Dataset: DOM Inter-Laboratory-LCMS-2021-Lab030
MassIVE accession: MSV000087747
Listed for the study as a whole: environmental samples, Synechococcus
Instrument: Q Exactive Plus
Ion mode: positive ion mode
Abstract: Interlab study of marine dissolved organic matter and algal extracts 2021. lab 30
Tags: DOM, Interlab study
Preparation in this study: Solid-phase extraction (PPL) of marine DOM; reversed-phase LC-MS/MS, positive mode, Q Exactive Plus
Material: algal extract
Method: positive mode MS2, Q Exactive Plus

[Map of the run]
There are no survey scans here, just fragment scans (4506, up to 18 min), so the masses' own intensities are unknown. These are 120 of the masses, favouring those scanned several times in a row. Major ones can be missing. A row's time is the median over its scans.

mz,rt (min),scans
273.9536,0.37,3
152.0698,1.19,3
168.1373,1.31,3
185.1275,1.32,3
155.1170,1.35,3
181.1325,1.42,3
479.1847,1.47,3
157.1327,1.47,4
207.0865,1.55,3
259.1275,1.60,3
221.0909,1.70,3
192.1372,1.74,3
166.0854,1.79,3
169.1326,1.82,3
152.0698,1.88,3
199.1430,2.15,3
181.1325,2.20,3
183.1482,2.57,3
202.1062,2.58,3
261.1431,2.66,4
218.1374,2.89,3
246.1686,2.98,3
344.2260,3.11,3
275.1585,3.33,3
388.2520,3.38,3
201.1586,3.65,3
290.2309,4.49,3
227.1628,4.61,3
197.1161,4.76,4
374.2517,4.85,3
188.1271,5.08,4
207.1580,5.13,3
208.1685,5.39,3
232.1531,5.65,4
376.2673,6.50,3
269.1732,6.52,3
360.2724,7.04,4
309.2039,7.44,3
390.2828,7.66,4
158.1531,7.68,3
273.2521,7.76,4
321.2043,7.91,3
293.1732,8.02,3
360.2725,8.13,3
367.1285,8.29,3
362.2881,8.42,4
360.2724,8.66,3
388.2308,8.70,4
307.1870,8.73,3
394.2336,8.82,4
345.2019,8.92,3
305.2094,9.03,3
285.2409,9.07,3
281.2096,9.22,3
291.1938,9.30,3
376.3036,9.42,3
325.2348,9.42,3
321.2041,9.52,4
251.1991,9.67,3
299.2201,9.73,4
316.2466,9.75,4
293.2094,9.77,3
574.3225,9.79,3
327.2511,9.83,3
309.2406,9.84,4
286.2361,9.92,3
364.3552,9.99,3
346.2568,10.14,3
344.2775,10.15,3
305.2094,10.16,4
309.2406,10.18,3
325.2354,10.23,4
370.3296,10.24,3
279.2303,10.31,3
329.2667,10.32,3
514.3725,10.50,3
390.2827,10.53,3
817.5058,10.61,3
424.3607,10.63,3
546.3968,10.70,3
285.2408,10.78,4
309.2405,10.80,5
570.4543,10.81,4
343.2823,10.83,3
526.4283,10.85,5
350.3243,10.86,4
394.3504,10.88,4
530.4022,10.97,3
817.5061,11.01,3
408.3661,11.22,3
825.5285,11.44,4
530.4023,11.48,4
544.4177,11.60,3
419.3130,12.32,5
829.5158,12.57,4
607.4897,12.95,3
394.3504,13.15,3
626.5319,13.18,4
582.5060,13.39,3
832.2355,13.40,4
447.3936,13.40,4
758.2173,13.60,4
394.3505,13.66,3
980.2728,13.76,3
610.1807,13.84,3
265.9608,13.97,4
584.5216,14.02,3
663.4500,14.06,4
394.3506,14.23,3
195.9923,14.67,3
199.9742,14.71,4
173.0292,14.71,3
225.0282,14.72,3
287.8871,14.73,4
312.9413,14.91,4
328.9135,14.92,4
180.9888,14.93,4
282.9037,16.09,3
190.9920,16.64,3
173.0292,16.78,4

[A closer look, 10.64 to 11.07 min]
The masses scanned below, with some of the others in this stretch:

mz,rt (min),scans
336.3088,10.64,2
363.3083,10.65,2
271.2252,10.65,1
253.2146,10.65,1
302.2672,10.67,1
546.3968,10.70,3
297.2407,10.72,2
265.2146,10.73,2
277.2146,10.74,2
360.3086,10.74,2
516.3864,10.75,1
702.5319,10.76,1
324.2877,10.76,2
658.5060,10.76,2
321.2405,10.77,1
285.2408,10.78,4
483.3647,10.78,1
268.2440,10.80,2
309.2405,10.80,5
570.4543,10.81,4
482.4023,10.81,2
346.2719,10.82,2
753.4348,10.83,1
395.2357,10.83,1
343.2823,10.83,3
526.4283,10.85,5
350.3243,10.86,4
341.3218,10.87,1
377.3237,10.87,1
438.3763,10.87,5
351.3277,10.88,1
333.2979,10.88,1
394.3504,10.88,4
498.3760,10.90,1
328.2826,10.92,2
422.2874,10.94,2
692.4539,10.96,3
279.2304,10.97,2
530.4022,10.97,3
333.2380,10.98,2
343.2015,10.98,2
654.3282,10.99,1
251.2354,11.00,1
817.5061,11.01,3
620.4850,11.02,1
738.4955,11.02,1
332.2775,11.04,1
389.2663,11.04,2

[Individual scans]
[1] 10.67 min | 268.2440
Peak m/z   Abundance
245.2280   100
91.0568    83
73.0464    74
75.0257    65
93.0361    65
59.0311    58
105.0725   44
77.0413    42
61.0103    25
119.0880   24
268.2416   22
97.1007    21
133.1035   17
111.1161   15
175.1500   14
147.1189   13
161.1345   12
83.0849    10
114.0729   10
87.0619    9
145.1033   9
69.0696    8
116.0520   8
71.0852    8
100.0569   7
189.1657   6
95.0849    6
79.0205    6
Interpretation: No confident match or formula.

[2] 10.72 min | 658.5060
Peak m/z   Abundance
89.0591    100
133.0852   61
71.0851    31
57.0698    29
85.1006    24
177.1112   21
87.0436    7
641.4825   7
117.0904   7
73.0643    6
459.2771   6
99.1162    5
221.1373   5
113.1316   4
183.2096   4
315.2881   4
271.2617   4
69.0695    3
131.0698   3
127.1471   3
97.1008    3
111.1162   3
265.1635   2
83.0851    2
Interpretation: Tentatively C13-Alcohol-10-ethoxylate, CCCCCCCCCCCCCOCCOCCOCCOCCOCCOCCOCCOCCOCCOCCO or a related isomer (C33H68O11, [M+NH4]+). Estimated probability 0.53. Likely class: Organooxygen compounds.
Possible structures for C33H68O11 [M+NH4]+ (probability): 0.38 C13-Alcohol-10-ethoxylate, CCCCCCCCCCCCCOCCOCCOCCOCCOCCOCCOCCOCCOCCOCCO; 0.04 CC(C)CCCCCCCCCCOCCOCCOCCOCCOCCOCCOCCOCCOCCOCCO; 0.58 other
Peak assignments: 459.2771 C20H43O11+; 221.1373 C10H21O5+; 177.1112 C8H17O4+; 133.0852 C6H13O3+; 117.0904 C6H13O2+; 113.1316 C8H17+; 99.1162 C7H15+; 89.0591 C4H9O2+; 87.0436 C4H7O2+; 85.1006 C6H13+; 73.0643 C4H9O+; 71.0851 C5H11+; 57.0698 C4H9+

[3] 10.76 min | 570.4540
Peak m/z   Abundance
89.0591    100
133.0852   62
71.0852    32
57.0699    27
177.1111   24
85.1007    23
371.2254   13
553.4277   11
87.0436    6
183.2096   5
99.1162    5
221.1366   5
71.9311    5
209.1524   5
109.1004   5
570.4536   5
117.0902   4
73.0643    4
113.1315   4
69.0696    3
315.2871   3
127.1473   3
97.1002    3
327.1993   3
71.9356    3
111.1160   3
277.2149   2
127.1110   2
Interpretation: Tentatively CCCCCCCCCCCCCOCCOCCOCCOCCOCCOCCOCCOCCO or a related isomer (C29H60O9, [M+NH4]+). Estimated probability 0.52.
Possible structures for C29H60O9 [M+NH4]+ (probability): 0.41 CCCCCCCCCCCCCOCCOCCOCCOCCOCCOCCOCCOCCO; 0.10 CC(C)CCCCCCCCCCOCCOCCOCCOCCOCCOCCOCCOCCO; 0.49 other
Peak assignments: 570.4536 C29H64NO9+ precursor; 553.4277 C29H61O9+ (NH3 lost); 371.2254 C16H35O9+; 221.1366 C10H21O5+; 209.1524 C13H21O2+; 183.2096 C13H27+; 177.1111 C8H17O4+; 133.0852 C6H13O3+; 117.0902 C6H13O2+; 109.1004 C8H13+; 99.1162 C7H15+; 89.0591 C4H9O2+; 87.0436 C4H7O2+; 85.1007 C6H13+; 73.0643 C4H9O+; 71.0852 C5H11+; 57.0699 C4H9+

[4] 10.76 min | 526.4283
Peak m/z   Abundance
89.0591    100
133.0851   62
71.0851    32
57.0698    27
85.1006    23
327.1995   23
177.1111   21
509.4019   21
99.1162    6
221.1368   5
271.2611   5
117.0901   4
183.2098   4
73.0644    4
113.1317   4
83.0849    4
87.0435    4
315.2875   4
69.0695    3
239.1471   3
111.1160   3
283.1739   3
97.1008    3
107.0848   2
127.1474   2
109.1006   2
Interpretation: Tentatively CCCCCCCCCCCCCOCCOCCOCCOCCOCCOCCOCCO or a related isomer (C27H56O8, [M+NH4]+). Estimated probability 0.69.
Peak assignments: 509.4019 C27H57O8+ (NH3 lost); 327.1995 C14H31O8+; 271.2611 C17H35O2+; 183.2098 C13H27+; 117.0901 C6H13O2+; 113.1317 C8H17+; 99.1162 C7H15+; 85.1006 C6H13+; 73.0644 C4H9O+; 71.0851 C5H11+; 57.0698 C4H9+

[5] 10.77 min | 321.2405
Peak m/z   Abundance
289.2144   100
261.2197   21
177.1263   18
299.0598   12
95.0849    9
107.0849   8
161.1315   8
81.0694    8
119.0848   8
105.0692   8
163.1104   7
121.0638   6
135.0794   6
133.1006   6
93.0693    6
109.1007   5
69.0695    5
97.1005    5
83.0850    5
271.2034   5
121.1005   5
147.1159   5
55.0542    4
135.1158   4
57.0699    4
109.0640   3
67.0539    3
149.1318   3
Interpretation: Ion C20H33O3+, likely [M+H]+ of C20H32O3; structure open. Estimated probability 0.89.
Peak assignments: 289.2144 C19H29O2+ (CH4O lost); 271.2034 C19H27O+; 261.2197 C18H29O+ (C2H4O2 lost); 177.1263 C12H17O+; 163.1104 C11H15O+; 161.1315 C12H17+; 147.1159 C11H15+; 135.0794 C9H11O+; 133.1006 C10H13+; 121.1005 C9H13+; 121.0638 C8H9O+; 119.0848 C9H11+; 109.1007 C8H13+; 107.0849 C8H11+; 105.0692 C8H9+; 97.1005 C7H13+; 95.0849 C7H11+; 93.0693 C7H9+; 83.0850 C6H11+; 81.0694 C6H9+; 69.0695 C5H9+; 55.0542 C4H7+

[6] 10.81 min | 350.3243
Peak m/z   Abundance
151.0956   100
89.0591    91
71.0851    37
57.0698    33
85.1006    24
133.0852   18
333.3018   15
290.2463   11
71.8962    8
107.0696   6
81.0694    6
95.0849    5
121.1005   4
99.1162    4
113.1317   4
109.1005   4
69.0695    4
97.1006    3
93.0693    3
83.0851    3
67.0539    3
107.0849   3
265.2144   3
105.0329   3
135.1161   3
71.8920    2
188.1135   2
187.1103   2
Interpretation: Tentatively 2-[2-(2-tridecoxyethoxy)ethoxy]ethanol, CCCCCCCCCCCCCOCCOCCOCCO or a related isomer (C19H40O4, [M+NH4]+). Estimated probability 0.57. Likely class: Organooxygen compounds.
Peak assignments: 151.0956 C6H15O4+; 121.1005 C9H13+; 107.0696 C4H11O3+; 99.1162 C7H15+; 95.0849 C7H11+; 85.1006 C6H13+; 81.0694 C6H9+; 71.0851 C5H11+; 57.0698 C4H9+

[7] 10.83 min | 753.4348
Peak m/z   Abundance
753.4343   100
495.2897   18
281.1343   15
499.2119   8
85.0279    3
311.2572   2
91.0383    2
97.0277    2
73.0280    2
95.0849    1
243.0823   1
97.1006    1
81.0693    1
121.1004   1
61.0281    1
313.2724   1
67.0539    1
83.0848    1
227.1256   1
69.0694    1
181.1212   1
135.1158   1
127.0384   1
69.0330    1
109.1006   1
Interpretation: Small ions: 121.1004 C9H13+, 97.1006 C7H13+, 97.0277 C5H5O2+, 95.0849 C7H11+, 91.0383 C3H7O3+, 85.0279 C4H5O2+, 83.0848 C6H11+, 81.0693 C6H9+, 73.0280 C3H5O2+, 69.0694 C5H9+, 67.0539 C5H7+, 61.0281 C2H5O2+. Formula candidates: C38H66NaO13+, score 0.22.

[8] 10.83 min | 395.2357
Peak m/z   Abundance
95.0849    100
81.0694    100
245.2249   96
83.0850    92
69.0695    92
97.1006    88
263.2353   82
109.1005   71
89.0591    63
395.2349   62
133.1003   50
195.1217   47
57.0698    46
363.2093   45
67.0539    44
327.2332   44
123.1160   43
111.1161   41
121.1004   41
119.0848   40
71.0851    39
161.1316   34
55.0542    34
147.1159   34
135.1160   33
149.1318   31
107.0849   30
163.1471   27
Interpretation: Neutral losses: CH4O to 363.2093. Small ions: 163.1471 C12H19+, 161.1316 C12H17+, 149.1318 C11H17+, 147.1159 C11H15+, 135.1160 C10H15+, 133.1003 C10H13+, 123.1160 C9H15+, 121.1004 C9H13+, 119.0848 C9H11+, 111.1161 C8H15+, 109.1005 C8H13+, 107.0849 C8H11+, 97.1006 C7H13+, 95.0849 C7H11+, 89.0591 C4H9O2+, 83.0850 C6H11+, 81.0694 C6H9+, 71.0851 C5H11+, 69.0695 C5H9+, 67.0539 C5H7+, 57.0698 C4H9+, 55.0542 C4H7+. Formula candidates: C19H40O4PS+, score 0.17.

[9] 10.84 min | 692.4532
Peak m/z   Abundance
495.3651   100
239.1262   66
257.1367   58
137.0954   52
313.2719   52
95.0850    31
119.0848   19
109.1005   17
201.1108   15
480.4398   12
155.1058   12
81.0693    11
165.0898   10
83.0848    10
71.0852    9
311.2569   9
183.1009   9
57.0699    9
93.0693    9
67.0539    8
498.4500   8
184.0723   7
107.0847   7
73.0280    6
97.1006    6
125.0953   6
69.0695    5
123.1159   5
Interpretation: Ion C35H66NO12+, likely [M+NH4]+ of C35H62O12; structure open. Estimated probability 0.78.
Peak assignments: 498.4500 C30H60NO4+; 495.3651 C29H51O6+; 313.2719 C19H37O3+; 311.2569 C19H35O3+; 257.1367 C13H21O5+; 239.1262 C13H19O4+; 201.1108 C10H17O4+; 183.1009 C10H15O3+; 165.0898 C10H13O2+; 155.1058 C9H15O2+; 137.0954 C9H13O+; 125.0953 C8H13O+; 123.1159 C9H15+; 119.0848 C9H11+; 109.1005 C8H13+; 107.0847 C8H11+; 97.1006 C7H13+; 95.0850 C7H11+; 93.0693 C7H9+; 83.0848 C6H11+; 81.0693 C6H9+; 73.0280 C3H5O2+; 71.0852 C5H11+; 69.0695 C5H9+; 67.0539 C5H7+; 57.0699 C4H9+

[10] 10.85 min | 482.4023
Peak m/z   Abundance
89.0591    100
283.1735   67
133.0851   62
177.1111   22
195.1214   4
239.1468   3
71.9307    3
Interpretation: Ion C25H56NO7+, likely [M+NH4]+ of C25H52O7; structure open. Estimated probability 0.89. Likely class: Organooxygen compounds.
Possible structures for C25H52O7 [M+NH4]+ (probability): 0.27 CCCCCCCCCCCCCOCCOCCOCCOCCOCCOCCO; 0.08 CCCCCCCCCCCC(C)OCCOCCOCCOCCOCCOCCO (in silico); 0.65 other
Peak assignments: 283.1735 C12H27O7+

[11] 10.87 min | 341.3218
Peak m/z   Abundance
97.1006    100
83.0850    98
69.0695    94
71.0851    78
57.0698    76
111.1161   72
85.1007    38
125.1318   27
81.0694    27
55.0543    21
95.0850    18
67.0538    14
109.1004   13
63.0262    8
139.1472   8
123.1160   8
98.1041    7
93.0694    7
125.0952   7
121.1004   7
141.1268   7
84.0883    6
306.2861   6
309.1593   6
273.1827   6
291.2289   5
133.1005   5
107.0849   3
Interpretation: Tentative composition C22H45S+. Estimated probability 0.63.
Possible structures (probability): 0.21 1-ethylsulfanyl-3,7,11,15-tetramethylhexadec-2-ene, CCSCC=C(C)CCCC(C)CCCC(C)CCCC(C)C as [M+H]+; 0.07 CC(=CC[S+](C)C)CCCC(C)CCCC(C)CCCC(C)C as [M]+; 0.72 other
Peak assignments: 139.1472 C10H19+; 125.1318 C9H17+; 123.1160 C9H15+; 111.1161 C8H15+; 109.1004 C8H13+; 97.1006 C7H13+; 95.0850 C7H11+; 85.1007 C6H13+; 83.0850 C6H11+; 81.0694 C6H9+; 71.0851 C5H11+; 69.0695 C5H9+; 67.0538 C5H7+; 63.0262 C2H7S+; 57.0698 C4H9+; 55.0543 C4H7+

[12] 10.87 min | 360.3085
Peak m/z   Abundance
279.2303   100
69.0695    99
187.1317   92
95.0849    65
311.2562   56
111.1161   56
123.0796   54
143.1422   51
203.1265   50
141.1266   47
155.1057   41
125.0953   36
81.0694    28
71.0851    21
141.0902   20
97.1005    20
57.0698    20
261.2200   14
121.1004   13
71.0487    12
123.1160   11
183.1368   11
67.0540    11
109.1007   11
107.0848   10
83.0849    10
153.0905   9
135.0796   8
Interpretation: Ion C20H42NO4+, likely [M+NH4]+ of C20H38O4; structure open. Estimated probability 0.90.
Peak assignments: 311.2562 C19H35O3+; 279.2303 C18H31O2+; 261.2200 C18H29O+; 203.1265 C10H19O4+; 187.1317 C10H19O3+; 183.1368 C11H19O2+; 155.1057 C9H15O2+; 153.0905 C9H13O2+; 143.1422 C9H19O+; 141.1266 C9H17O+; 141.0902 C8H13O2+; 135.0796 C9H11O+; 125.0953 C8H13O+; 123.1160 C9H15+; 123.0796 C8H11O+; 121.1004 C9H13+; 111.1161 C8H15+; 109.1007 C8H13+; 107.0848 C8H11+; 97.1005 C7H13+; 95.0849 C7H11+; 83.0849 C6H11+; 81.0694 C6H9+; 71.0851 C5H11+; 71.0487 C4H7O+; 69.0695 C5H9+; 67.0540 C5H7+; 57.0698 C4H9+

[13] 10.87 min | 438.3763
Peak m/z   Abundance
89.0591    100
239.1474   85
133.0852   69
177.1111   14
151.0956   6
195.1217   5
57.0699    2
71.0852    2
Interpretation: Ion C23H52NO6+, likely [M+NH4]+ of C23H48O6; structure open. Estimated probability 0.89.
Possible structures for C23H48O6 [M+NH4]+ (probability): 0.20 2-[2-[2-[2-(2-tridecoxyethoxy)ethoxy]ethoxy]ethoxy]ethanol, CCCCCCCCCCCCCOCCOCCOCCOCCOCCO; 0.11 CCCCCCCCCCCC(C)OCCOCCOCCOCCOCCO (in silico); 0.69 other
Peak assignments: 239.1474 C10H23O6+; 195.1217 C8H19O5+; 151.0956 C6H15O4+

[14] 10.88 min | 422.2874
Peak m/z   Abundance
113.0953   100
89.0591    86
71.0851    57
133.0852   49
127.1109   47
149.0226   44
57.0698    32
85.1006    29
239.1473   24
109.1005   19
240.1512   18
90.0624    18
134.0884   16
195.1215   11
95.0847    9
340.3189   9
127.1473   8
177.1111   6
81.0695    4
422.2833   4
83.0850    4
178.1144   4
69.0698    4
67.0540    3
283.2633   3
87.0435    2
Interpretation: Tentative composition C24H40NO5+. A better scan would help confirm this. Estimated probability 0.79.
Peak assignments: 422.2833 C24H40NO5+ precursor; 195.1215 C8H19O5+; 149.0226 C8H5O3+; 127.1473 C9H19+; 127.1109 C8H15O+; 113.0953 C7H13O+; 109.1005 C8H13+; 95.0847 C7H11+; 85.1006 C6H13+; 83.0850 C6H11+; 81.0695 C6H9+; 71.0851 C5H11+; 57.0698 C4H9+

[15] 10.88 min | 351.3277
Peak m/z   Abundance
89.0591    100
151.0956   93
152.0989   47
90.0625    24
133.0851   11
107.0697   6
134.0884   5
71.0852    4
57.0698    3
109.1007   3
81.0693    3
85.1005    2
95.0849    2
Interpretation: Tentatively 2-[2-(2-tridecoxyethoxy)ethoxy]ethanol, CCCCCCCCCCCCCOCCOCCOCCO or a related isomer (C19H40O4, [M+NH4]+). The selected precursor is its M+1 isotope peak. Estimated probability 0.51.

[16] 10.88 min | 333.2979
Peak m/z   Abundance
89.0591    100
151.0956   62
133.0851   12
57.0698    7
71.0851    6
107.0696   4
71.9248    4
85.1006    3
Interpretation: Comes out with scan 6, and the two masses fit one molecule, C19H40O4, as [M+NH4]+ there and [M+H]+ here. Tentatively 2-[2-(2-tridecoxyethoxy)ethoxy]ethanol, CCCCCCCCCCCCCOCCOCCOCCO or a related isomer (C19H40O4, [M+H]+). Estimated probability 0.70. Likely class: Organooxygen compounds.
Peak assignments: 151.0956 C6H15O4+; 107.0696 C4H11O3+; 71.0851 C5H11+; 57.0698 C4H9+

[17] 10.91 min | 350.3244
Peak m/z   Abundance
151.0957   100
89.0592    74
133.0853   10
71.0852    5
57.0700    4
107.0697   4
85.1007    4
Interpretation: Tentatively 2-[2-(2-tridecoxyethoxy)ethoxy]ethanol, CCCCCCCCCCCCCOCCOCCOCCO or a related isomer (C19H40O4, [M+NH4]+). Estimated probability 0.57.
Peak assignments: 151.0957 C6H15O4+; 71.0852 C5H11+

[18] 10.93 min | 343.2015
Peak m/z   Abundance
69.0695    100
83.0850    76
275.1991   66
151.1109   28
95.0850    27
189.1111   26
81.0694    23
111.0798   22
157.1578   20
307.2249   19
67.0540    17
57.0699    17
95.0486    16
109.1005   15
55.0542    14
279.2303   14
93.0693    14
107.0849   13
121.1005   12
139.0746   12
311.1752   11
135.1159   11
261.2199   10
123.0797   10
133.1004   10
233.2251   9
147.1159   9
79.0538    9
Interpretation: Neutral losses: CH4O to 311.1752, HCl to 307.2249. Small ions: 157.1578 C10H21O+, 151.1109 C10H15O+, 147.1159 C11H15+, 139.0746 C8H11O2+, 135.1159 C10H15+, 133.1004 C10H13+, 123.0797 C8H11O+, 121.1005 C9H13+, 111.0798 C7H11O+, 109.1005 C8H13+, 107.0849 C8H11+, 95.0850 C7H11+, 95.0486 C6H7O+, 93.0693 C7H9+, 83.0850 C6H11+, 81.0694 C6H9+, 79.0538 C6H7+, 69.0695 C5H9+, 67.0540 C5H7+, 57.0699 C4H9+, 55.0542 C4H7+. Formula candidates: C18H32O4P+, score 0.13. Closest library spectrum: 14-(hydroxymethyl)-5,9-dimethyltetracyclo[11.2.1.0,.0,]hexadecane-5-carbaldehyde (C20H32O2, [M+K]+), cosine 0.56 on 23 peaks; too weak to name it.

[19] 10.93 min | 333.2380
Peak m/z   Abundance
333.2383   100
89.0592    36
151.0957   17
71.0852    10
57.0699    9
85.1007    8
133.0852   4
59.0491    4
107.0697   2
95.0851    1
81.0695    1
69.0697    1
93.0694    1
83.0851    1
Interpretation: A weak lead: FA 18:2;O methyl ester, C19H34O3, [M+Na]+. Another ion of the same compound would help confirm this. Estimated probability 0.74.
Peak assignments: 333.2383 C19H34NaO3+ precursor; 107.0697 C4H11O3+; 85.1007 C6H13+; 71.0852 C5H11+; 59.0491 C3H7O+; 57.0699 C4H9+

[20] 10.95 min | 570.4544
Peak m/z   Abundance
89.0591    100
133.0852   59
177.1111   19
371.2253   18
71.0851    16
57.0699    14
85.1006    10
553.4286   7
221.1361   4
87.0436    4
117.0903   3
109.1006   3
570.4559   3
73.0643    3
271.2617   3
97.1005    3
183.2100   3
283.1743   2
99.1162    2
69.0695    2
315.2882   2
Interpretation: Tentatively CCCCCCCCCCCCCOCCOCCOCCOCCOCCOCCOCCOCCO or a related isomer (C29H60O9, [M+NH4]+). Estimated probability 0.53.
Peak assignments: 570.4559 C29H64NO9+ precursor; 553.4286 C29H61O9+ (NH3 lost); 371.2253 C16H35O9+; 221.1361 C10H21O5+; 177.1111 C8H17O4+; 133.0852 C6H13O3+; 89.0591 C4H9O2+; 85.1006 C6H13+; 71.0851 C5H11+; 57.0699 C4H9+

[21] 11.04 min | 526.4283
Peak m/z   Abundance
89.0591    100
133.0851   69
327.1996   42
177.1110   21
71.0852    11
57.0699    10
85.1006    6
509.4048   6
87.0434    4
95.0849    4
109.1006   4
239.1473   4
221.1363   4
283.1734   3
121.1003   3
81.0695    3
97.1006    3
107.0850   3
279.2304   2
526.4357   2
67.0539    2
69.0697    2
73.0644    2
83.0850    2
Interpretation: Ion C27H60NO8+, likely [M+NH4]+ of C27H56O8; structure open. Estimated probability 0.96.
Possible structures for C27H56O8 [M+NH4]+ (probability): 0.19 CCCCCCCCCCCCCOCCOCCOCCOCCOCCOCCOCCO; 0.10 CCCCCCCCCCCC(C)OCCOCCOCCOCCOCCOCCOCCO (in silico); 0.71 other
Peak assignments: 327.1996 C14H31O8+; 87.0434 C4H7O2+; 85.1006 C6H13+; 71.0852 C5H11+; 57.0699 C4H9+

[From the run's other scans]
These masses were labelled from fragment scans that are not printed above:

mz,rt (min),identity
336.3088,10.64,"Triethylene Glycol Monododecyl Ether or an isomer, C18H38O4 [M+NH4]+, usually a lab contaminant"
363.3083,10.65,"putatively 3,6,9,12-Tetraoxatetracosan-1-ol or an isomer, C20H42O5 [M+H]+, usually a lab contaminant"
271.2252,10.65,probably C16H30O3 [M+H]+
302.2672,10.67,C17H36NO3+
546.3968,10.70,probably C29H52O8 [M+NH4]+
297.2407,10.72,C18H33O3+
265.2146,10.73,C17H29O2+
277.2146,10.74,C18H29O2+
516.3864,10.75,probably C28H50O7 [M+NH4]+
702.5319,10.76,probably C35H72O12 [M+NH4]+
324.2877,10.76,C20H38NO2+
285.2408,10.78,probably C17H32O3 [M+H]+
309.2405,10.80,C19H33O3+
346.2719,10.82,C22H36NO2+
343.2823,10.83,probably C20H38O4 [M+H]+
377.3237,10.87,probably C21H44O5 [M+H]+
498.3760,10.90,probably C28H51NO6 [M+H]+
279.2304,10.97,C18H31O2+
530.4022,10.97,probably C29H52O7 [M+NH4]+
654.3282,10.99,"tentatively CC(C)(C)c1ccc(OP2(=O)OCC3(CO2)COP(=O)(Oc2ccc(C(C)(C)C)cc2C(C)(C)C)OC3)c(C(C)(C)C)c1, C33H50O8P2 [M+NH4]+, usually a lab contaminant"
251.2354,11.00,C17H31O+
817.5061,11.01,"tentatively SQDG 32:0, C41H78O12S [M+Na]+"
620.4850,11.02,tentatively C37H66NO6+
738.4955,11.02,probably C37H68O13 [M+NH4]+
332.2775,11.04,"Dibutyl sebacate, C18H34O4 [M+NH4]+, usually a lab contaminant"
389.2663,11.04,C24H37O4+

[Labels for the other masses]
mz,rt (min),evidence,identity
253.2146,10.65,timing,probably [M+H-H2O]+ of the molecule that gives 271.2252 (C16H30O3)
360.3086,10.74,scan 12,probably C20H38O4 [M+NH4]+
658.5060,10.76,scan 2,"tentatively C13-Alcohol-10-ethoxylate or an isomer, C33H68O11 [M+NH4]+, usually a lab contaminant"
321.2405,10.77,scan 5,probably C20H32O3 [M+H]+
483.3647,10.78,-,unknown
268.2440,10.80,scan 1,unknown
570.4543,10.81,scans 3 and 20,"tentatively CCCCCCCCCCCCCOCCOCCOCCOCCOCCOCCOCCOCCO or an isomer, C29H60O9 [M+NH4]+, usually a lab contaminant"
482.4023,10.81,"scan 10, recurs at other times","probably C25H52O7 [M+NH4]+ (perhaps background, or a peak's tail)"
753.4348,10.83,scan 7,unknown
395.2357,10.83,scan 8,unknown
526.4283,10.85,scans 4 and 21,"tentatively CCCCCCCCCCCCCOCCOCCOCCOCCOCCOCCOCCO or an isomer, C27H56O8 [M+NH4]+, usually a lab contaminant"
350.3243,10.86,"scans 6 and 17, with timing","probably [M+NH4]+ of the molecule that gives 333.2979 (tentatively 2-[2-(2-tridecoxyethoxy)ethoxy]ethanol or an isomer), usually a lab contaminant"
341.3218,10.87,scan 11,tentatively C22H45S+
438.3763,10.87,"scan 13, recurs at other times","probably C23H48O6 [M+NH4]+ (perhaps background, or a peak's tail)"
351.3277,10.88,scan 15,perhaps an isotope peak of C19H44NO4+
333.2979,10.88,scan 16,"tentatively 2-[2-(2-tridecoxyethoxy)ethoxy]ethanol or an isomer, C19H40O4 [M+H]+, usually a lab contaminant"
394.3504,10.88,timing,probably [M+NH4]+ of the molecule that gives 377.3237 (C21H44O5)
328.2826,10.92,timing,probably [M+NH4]+ of the molecule that gives 333.2380 (tentatively FA 18:2;O methyl ester)
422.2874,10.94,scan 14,tentatively C24H40NO5+
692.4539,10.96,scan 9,probably C35H62O12 [M+NH4]+
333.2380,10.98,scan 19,"tentatively FA 18:2;O methyl ester, C19H34O3 [M+Na]+"
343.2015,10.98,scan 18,unknown

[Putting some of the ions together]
- At 10.65 min, 2 masses probably come from one molecule, C16H30O3: 271.2252 [M+H]+ and 253.2146 [M+H-H2O]+.
- At 10.87 min, 2 masses probably come from one molecule, C21H44O5: 377.3237 [M+H]+ and 394.3504 [M+NH4]+.
- At 10.88 min, 2 masses probably come from one molecule, tentatively 2-[2-(2-tridecoxyethoxy)ethoxy]ethanol or an isomer (C19H40O4), usually a lab contaminant: 333.2979 [M+H]+ and 350.3243 [M+NH4]+.
- At 10.98 min, 2 masses probably come from one molecule, tentatively FA 18:2;O methyl ester (C19H34O3): 333.2380 [M+Na]+ and 328.2826 [M+NH4]+.